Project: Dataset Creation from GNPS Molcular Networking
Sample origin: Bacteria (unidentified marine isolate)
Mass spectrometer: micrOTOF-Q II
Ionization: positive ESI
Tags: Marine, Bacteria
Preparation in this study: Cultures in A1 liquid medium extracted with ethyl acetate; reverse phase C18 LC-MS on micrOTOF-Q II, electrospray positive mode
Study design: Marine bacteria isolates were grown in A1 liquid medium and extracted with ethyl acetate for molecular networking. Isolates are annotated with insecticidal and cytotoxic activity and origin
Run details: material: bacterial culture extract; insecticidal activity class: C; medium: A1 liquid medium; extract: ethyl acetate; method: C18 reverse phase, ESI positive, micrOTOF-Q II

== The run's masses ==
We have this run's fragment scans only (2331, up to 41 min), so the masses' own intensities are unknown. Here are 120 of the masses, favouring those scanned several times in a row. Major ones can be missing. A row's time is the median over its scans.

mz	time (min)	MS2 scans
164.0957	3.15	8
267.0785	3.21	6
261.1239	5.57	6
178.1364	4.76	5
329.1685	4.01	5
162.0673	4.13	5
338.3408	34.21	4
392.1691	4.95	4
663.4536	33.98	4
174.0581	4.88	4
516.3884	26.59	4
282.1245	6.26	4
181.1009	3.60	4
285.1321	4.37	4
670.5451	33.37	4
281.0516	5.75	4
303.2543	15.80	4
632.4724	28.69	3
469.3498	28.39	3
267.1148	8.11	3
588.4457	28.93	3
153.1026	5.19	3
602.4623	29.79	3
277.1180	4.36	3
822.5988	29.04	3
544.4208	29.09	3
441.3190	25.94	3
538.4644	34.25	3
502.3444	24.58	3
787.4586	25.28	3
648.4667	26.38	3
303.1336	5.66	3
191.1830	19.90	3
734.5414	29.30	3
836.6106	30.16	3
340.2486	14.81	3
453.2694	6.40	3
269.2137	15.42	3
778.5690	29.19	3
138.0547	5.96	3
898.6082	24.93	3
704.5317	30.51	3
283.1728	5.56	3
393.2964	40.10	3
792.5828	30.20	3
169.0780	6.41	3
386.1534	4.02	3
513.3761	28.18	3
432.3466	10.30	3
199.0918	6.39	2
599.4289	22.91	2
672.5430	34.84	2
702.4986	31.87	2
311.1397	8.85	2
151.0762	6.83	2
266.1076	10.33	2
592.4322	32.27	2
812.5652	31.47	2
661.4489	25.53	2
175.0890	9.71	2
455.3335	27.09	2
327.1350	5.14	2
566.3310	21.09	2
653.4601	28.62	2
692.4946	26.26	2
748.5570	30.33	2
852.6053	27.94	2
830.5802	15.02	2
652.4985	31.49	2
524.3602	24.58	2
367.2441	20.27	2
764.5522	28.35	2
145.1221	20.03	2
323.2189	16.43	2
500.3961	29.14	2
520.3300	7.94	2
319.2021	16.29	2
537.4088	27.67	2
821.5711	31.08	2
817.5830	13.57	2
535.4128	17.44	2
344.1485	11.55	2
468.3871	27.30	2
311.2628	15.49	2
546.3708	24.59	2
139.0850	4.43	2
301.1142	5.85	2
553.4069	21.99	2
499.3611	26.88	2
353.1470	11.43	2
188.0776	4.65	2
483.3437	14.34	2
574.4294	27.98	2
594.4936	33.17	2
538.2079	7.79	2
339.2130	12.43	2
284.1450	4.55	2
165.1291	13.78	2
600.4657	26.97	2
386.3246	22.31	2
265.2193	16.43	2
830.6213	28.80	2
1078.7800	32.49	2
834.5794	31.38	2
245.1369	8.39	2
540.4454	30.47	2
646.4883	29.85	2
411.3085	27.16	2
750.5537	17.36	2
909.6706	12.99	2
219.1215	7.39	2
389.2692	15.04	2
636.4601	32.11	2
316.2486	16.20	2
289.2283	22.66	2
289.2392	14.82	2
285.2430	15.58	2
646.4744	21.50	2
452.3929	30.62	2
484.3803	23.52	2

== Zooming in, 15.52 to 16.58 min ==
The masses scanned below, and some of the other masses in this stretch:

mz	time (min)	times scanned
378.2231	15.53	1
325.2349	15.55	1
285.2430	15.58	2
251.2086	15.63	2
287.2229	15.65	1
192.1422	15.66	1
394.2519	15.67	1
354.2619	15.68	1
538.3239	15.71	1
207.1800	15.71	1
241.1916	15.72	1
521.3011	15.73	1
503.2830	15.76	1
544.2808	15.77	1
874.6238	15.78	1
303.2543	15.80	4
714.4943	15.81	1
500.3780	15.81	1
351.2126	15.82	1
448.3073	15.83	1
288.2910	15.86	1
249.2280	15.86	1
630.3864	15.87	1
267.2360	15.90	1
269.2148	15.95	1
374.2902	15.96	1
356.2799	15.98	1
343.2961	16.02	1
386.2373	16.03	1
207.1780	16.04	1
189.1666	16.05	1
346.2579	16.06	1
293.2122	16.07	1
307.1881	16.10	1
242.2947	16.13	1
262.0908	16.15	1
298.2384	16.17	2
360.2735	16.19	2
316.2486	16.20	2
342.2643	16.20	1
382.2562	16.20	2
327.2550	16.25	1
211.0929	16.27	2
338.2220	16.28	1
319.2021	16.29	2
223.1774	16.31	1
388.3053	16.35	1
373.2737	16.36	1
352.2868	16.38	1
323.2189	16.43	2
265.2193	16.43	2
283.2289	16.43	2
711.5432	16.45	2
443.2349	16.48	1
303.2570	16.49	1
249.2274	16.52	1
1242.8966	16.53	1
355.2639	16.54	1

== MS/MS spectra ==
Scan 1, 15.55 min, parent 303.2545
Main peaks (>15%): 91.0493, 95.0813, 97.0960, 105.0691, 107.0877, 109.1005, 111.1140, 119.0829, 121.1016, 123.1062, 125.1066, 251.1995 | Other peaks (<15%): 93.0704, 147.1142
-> Tentative composition C17H35O4+. Another ion of the same compound would help confirm this. Some main peaks are unassigned, so the spectrum may be mixed.

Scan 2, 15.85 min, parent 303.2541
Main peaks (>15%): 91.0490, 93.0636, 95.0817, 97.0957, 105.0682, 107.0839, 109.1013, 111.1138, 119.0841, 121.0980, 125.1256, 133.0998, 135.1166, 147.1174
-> Unassigned.

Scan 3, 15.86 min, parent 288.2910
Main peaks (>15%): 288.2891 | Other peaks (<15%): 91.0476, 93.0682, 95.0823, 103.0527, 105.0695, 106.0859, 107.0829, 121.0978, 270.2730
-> Tentative composition C17H38NO2+. (p = 0.85).
Peak assignments:
288.2891 = C17H38NO2+ (precursor)
106.0859 = C4H12NO2+
93.0682 = C7H9+

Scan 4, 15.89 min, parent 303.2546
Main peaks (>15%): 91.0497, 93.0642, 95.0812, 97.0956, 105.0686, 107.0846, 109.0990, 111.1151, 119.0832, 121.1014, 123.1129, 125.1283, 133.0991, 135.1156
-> Fragments with one fitting formula: 111.1151 C8H15+.

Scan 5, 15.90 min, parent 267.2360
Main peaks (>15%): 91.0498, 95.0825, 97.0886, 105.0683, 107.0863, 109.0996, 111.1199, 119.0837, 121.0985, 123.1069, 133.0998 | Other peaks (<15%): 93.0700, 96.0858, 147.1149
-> Unassigned.

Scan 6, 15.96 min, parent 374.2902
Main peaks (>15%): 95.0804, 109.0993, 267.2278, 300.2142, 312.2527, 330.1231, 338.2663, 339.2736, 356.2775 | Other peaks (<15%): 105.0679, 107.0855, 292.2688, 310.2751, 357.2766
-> Tentative composition C20H40NO5+. (p = 0.85).
Peak assignments:
356.2775 = C20H38NO4+ (H2O lost)
338.2663 = C20H36NO3+ (2 H2O lost)
312.2527 = C18H34NO3+ (C2H6O2 lost)
310.2751 = C19H36NO2+ (CH2O2 + H2O lost)
300.2142 = C16H30NO4+ (C4H10O lost)
267.2278 = C17H31O2+
109.0993 = C8H13+
107.0855 = C8H11+
105.0679 = C8H9+

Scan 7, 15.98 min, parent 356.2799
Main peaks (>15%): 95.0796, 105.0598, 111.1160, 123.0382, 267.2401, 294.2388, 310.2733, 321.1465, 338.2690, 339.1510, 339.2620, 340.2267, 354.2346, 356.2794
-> Tentative composition C20H38NO4+.

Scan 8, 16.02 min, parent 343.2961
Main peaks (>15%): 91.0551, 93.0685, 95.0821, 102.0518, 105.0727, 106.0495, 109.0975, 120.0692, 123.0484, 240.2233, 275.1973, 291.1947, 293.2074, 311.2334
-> The ion is C19H39N2O3+. A better scan would help confirm this. Some main peaks are unassigned, so the spectrum may be mixed.

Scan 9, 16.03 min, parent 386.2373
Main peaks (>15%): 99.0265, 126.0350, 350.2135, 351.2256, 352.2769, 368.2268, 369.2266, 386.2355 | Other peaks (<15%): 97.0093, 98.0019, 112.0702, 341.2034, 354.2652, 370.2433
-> Neutral losses: H2O to 368.2268, 2 H2O to 350.2135. Ranked ion formulas (unconfirmed): C20H36NO4S+ 0.47.

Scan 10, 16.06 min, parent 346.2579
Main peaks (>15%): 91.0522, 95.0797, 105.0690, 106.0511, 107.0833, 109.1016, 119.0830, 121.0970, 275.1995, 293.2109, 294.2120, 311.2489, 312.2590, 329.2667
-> Tentative composition C18H36NO5+. (p = 0.58).
Peak assignments:
293.2109 = C18H29O3+ (2 H2O + NH3 lost)
275.1995 = C18H27O2+
109.1016 = C8H13+
107.0833 = C8H11+
105.0690 = C8H9+
91.0522 = C7H7+

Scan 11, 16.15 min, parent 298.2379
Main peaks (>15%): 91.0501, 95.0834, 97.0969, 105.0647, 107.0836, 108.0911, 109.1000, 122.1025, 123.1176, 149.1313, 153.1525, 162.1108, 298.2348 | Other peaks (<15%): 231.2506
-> Tentative composition C17H32NO3+. (p = 0.88).
Peak assignments:
298.2348 = C17H32NO3+ (precursor)
162.1108 = C7H16NO3+
149.1313 = C11H17+
123.1176 = C9H15+
109.1000 = C8H13+
107.0836 = C8H11+
95.0834 = C7H11+

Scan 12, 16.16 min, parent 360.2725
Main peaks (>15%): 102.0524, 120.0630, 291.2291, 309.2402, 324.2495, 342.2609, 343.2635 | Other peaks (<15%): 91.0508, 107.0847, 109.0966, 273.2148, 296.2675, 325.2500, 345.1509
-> Neutral losses: H2O to 342.2609, 2 H2O to 324.2495.

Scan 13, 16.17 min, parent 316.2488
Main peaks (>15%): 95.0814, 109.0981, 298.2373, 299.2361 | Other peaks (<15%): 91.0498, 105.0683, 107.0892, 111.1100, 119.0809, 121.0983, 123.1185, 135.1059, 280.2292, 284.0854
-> The ion is C17H34NO4+. (p = 0.97).
Peak assignments:
298.2373 = C17H32NO3+ (H2O lost)
105.0683 = C8H9+

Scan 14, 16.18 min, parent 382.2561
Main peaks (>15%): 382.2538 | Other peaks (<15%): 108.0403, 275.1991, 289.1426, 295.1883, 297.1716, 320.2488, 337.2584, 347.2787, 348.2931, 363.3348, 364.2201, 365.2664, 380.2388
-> The ion is C19H37NNaO5+. Another ion of the same compound would help confirm this.

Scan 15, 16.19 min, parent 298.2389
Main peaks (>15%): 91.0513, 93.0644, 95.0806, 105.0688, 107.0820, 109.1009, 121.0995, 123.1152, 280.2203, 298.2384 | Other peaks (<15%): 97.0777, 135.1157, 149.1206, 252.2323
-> Ion C17H32NO3+, likely [M+H]+ of C17H31NO3; structure open.

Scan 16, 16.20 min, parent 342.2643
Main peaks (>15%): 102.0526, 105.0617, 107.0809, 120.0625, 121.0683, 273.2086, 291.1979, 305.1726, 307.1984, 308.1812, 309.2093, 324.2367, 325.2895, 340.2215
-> Fragments with one fitting formula: 102.0526 C4H8NO2+.

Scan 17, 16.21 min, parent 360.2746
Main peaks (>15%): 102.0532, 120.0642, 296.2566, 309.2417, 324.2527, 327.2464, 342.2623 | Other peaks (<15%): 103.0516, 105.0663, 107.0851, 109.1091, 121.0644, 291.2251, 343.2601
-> Neutral losses: H2O to 342.2623, 2 H2O to 324.2527, CH2O2 + H2O to 296.2566. Ranked ion formulas (unconfirmed): C19H38NO5+ 0.88. Top candidate: [M+H]+ of C19H37NO5. Under C19H38NO5+: peaks explained: 342.2623 C19H36NO4+, 324.2527 C19H34NO3+, 296.2566 C18H34NO2+, 121.0644 C8H9O+, 120.0642 C4H10NO3+, 107.0851 C8H11+, 102.0532 C4H8NO2+. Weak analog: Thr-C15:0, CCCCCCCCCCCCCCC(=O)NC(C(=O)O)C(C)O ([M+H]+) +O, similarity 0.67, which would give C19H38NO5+.

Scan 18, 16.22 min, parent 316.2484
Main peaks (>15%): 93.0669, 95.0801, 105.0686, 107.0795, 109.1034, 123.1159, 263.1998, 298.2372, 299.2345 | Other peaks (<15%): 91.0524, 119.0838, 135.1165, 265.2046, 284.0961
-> Tentative composition C17H34NO4+. (p = 0.88).
Peak assignments:
298.2372 = C17H32NO3+ (H2O lost)
263.1998 = C17H27O2+ (2 H2O + NH3 lost)
135.1165 = C10H15+
123.1159 = C9H15+
119.0838 = C9H11+
105.0686 = C8H9+
91.0524 = C7H7+

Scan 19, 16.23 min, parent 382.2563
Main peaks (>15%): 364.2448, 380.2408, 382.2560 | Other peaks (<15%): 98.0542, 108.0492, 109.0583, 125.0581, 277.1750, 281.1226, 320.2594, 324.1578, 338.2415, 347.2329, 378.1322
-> Tentative composition C19H37NNaO5+. Another ion of the same compound would help confirm this.

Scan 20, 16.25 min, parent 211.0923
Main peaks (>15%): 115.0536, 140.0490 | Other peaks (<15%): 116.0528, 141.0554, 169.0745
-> Ranked ion formulas (unconfirmed): C10H15N2OS+ 0.14.

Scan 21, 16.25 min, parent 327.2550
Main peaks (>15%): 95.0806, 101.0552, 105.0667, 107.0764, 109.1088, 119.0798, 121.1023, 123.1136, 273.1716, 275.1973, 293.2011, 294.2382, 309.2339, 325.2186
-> Fragments with one fitting formula: 121.1023 C9H13+.

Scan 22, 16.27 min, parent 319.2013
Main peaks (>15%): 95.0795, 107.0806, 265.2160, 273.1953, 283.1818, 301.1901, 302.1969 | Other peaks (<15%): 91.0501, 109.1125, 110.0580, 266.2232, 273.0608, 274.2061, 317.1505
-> Ion C18H27N2O3+, likely [M+H]+ of C18H26N2O3; structure open. (p = 0.85).
Peak assignments:
301.1901 = C18H25N2O2+ (H2O lost)
283.1818 = C18H23N2O+ (2 H2O lost)
273.1953 = C17H25N2O+ (CH2O2 lost)
110.0580 = C6H8NO+
107.0806 = C3H11N2O2+
91.0501 = C2H7N2O2+

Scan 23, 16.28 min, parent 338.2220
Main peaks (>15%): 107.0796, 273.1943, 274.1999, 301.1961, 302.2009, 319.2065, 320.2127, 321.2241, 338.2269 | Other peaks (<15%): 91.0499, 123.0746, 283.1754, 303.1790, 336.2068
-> Neutral losses: 2 H2O to 302.2009. Ranked ion formulas (unconfirmed): C19H33NO2P+ 0.53. Top candidate: [M+H]+ of C19H32NO2P.

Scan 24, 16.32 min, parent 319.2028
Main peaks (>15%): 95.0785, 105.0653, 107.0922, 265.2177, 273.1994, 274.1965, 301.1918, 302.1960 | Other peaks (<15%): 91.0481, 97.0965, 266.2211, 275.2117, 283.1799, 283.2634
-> Tentative composition C18H27N2O3+. A better scan would help confirm this.

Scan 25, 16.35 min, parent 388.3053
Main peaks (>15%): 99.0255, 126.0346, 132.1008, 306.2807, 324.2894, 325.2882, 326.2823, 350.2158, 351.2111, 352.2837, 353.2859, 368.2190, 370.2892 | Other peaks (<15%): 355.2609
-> Ion C21H42NO5+, likely [M+H]+ of C21H41NO5; structure open. (p = 0.71).
Peak assignments:
370.2892 = C21H40NO4+ (H2O lost)
352.2837 = C21H38NO3+ (2 H2O lost)
324.2894 = C20H38NO2+ (CH2O2 + H2O lost)
306.2807 = C20H36NO+
132.1008 = C6H14NO2+
Possible structures for C21H41NO5 [M+H]+ (probability):
Mycestericin F, CCCCCCC(=O)CCCCCCCCCCC(O)C(N)(CO)C(=O)O, p=0.38
2-amino-3,4-dihydroxy-2-(hydroxymethyl)icos-6-enoic acid, CCCCCCCCCCCCCC=CCC(O)C(O)C(N)(CO)C(=O)O, p=0.12
CC1NC(CCC(CCCO)CCCCCCC(O)CC(=O)O)CCC1O, p=0.03
something else, p=0.47

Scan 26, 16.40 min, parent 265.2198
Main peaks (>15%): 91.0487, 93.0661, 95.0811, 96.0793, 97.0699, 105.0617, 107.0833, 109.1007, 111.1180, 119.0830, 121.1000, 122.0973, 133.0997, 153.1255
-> Fragments with one fitting formula: 111.1180 C8H15+.

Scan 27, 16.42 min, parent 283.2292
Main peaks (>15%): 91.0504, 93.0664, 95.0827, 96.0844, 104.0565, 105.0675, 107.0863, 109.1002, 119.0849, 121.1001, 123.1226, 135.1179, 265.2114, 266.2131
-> Fragments with one fitting formula: 135.1179 C10H15+, 107.0863 C8H11+.

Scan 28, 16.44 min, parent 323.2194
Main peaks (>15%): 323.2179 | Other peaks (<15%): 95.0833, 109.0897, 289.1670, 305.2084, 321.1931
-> Tentative composition C17H32NaO4+. (p = 0.52).
Peak assignments:
323.2179 = C17H32NaO4+ (precursor)
305.2084 = C17H30NaO3+ (H2O lost)

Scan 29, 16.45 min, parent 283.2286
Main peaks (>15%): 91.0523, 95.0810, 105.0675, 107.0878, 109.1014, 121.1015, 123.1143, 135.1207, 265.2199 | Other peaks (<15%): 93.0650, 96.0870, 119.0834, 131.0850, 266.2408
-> Fragments with one fitting formula: 121.1015 C9H13+, 109.1014 C8H13+.

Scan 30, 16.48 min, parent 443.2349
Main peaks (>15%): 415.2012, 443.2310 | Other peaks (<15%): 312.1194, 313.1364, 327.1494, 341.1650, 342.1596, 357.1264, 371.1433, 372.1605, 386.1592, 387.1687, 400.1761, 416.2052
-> Level 3: C28H30N2O3 | [M+H]+ | Rhodamine 6g or isomer | CCN=c1cc2oc3cc(NCC)c(C)cc3c(-c3ccccc3C(=O)OCC)c-2cc1C.
Peak assignments:
443.2310 = C28H31N2O3+ (precursor)
415.2012 = C26H27N2O3+ (C2H4 lost)
387.1687 = C24H23N2O3+ (C4H8 lost)
341.1650 = C23H21N2O+
327.1494 = C22H19N2O+

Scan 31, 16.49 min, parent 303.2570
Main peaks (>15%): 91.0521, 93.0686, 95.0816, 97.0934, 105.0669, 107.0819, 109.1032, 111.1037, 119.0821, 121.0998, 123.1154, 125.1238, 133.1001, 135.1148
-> No annotation.

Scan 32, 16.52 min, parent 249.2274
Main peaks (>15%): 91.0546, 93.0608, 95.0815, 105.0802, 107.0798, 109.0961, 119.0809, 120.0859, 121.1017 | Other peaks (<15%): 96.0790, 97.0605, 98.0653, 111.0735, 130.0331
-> No annotation.

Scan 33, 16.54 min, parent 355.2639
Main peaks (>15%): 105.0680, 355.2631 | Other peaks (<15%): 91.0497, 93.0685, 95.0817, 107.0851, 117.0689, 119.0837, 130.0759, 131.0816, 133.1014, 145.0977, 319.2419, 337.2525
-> Tentative composition C24H35O2+. (p = 0.61).
Peak assignments:
355.2631 = C24H35O2+ (precursor)
337.2525 = C24H33O+ (H2O lost)
319.2419 = C24H31+ (2 H2O lost)
133.1014 = C10H13+
119.0837 = C9H11+
117.0689 = C9H9+
107.0851 = C8H11+
105.0680 = C8H9+
93.0685 = C7H9+

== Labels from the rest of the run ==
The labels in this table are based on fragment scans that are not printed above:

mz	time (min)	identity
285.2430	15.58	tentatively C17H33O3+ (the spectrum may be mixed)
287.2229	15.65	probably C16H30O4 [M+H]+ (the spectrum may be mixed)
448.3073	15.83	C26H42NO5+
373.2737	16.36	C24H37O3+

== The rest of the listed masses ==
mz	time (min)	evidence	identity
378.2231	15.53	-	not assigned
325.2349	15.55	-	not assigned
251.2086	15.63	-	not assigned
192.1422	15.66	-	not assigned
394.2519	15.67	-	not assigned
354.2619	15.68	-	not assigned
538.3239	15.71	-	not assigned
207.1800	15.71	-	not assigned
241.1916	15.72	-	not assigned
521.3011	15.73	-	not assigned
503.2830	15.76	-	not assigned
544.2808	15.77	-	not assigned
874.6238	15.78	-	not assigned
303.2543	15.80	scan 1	tentatively C17H35O4+ (the spectrum may be mixed)
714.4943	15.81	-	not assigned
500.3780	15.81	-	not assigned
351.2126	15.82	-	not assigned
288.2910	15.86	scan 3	tentatively C17H38NO2+
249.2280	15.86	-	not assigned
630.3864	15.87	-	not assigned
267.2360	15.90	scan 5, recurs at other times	not assigned (perhaps background, or a peak's tail)
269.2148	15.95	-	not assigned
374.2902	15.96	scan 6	tentatively C20H40NO5+
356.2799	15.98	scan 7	tentatively C20H38NO4+
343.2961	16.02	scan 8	probably C19H39N2O3+ (the spectrum may be mixed)
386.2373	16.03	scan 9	not assigned
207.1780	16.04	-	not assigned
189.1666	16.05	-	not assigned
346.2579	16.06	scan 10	tentatively C18H36NO5+
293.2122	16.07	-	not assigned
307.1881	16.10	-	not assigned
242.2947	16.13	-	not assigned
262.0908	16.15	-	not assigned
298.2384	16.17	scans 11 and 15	probably C17H31NO3 [M+H]+
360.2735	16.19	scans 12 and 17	not assigned
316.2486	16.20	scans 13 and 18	C17H34NO4+
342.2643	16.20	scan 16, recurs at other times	not assigned (perhaps background, or a peak's tail)
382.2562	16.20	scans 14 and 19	probably C19H37NNaO5+
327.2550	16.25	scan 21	not assigned
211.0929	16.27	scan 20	not assigned
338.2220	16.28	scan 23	not assigned
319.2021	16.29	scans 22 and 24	probably C18H26N2O3 [M+H]+
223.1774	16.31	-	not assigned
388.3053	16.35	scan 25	probably C21H41NO5 [M+H]+
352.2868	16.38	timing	probably [M+H-2H2O]+ of the molecule that gives 388.3053 (C21H41NO5)
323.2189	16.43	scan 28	tentatively C17H32NaO4+
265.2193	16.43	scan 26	not assigned
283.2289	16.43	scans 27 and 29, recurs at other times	not assigned (perhaps background, or a peak's tail)
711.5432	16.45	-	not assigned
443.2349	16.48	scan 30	tentatively Rhodamine 6g or an isomer, C28H30N2O3 [M+H]+, usually a lab contaminant
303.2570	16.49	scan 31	not assigned
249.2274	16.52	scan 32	not assigned
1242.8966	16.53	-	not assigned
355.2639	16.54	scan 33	tentatively C24H35O2+

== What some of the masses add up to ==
- At 16.35 min, 2 masses probably come from one molecule, C21H41NO5: 388.3053 [M+H]+ and 352.2868 [M+H-2H2O]+.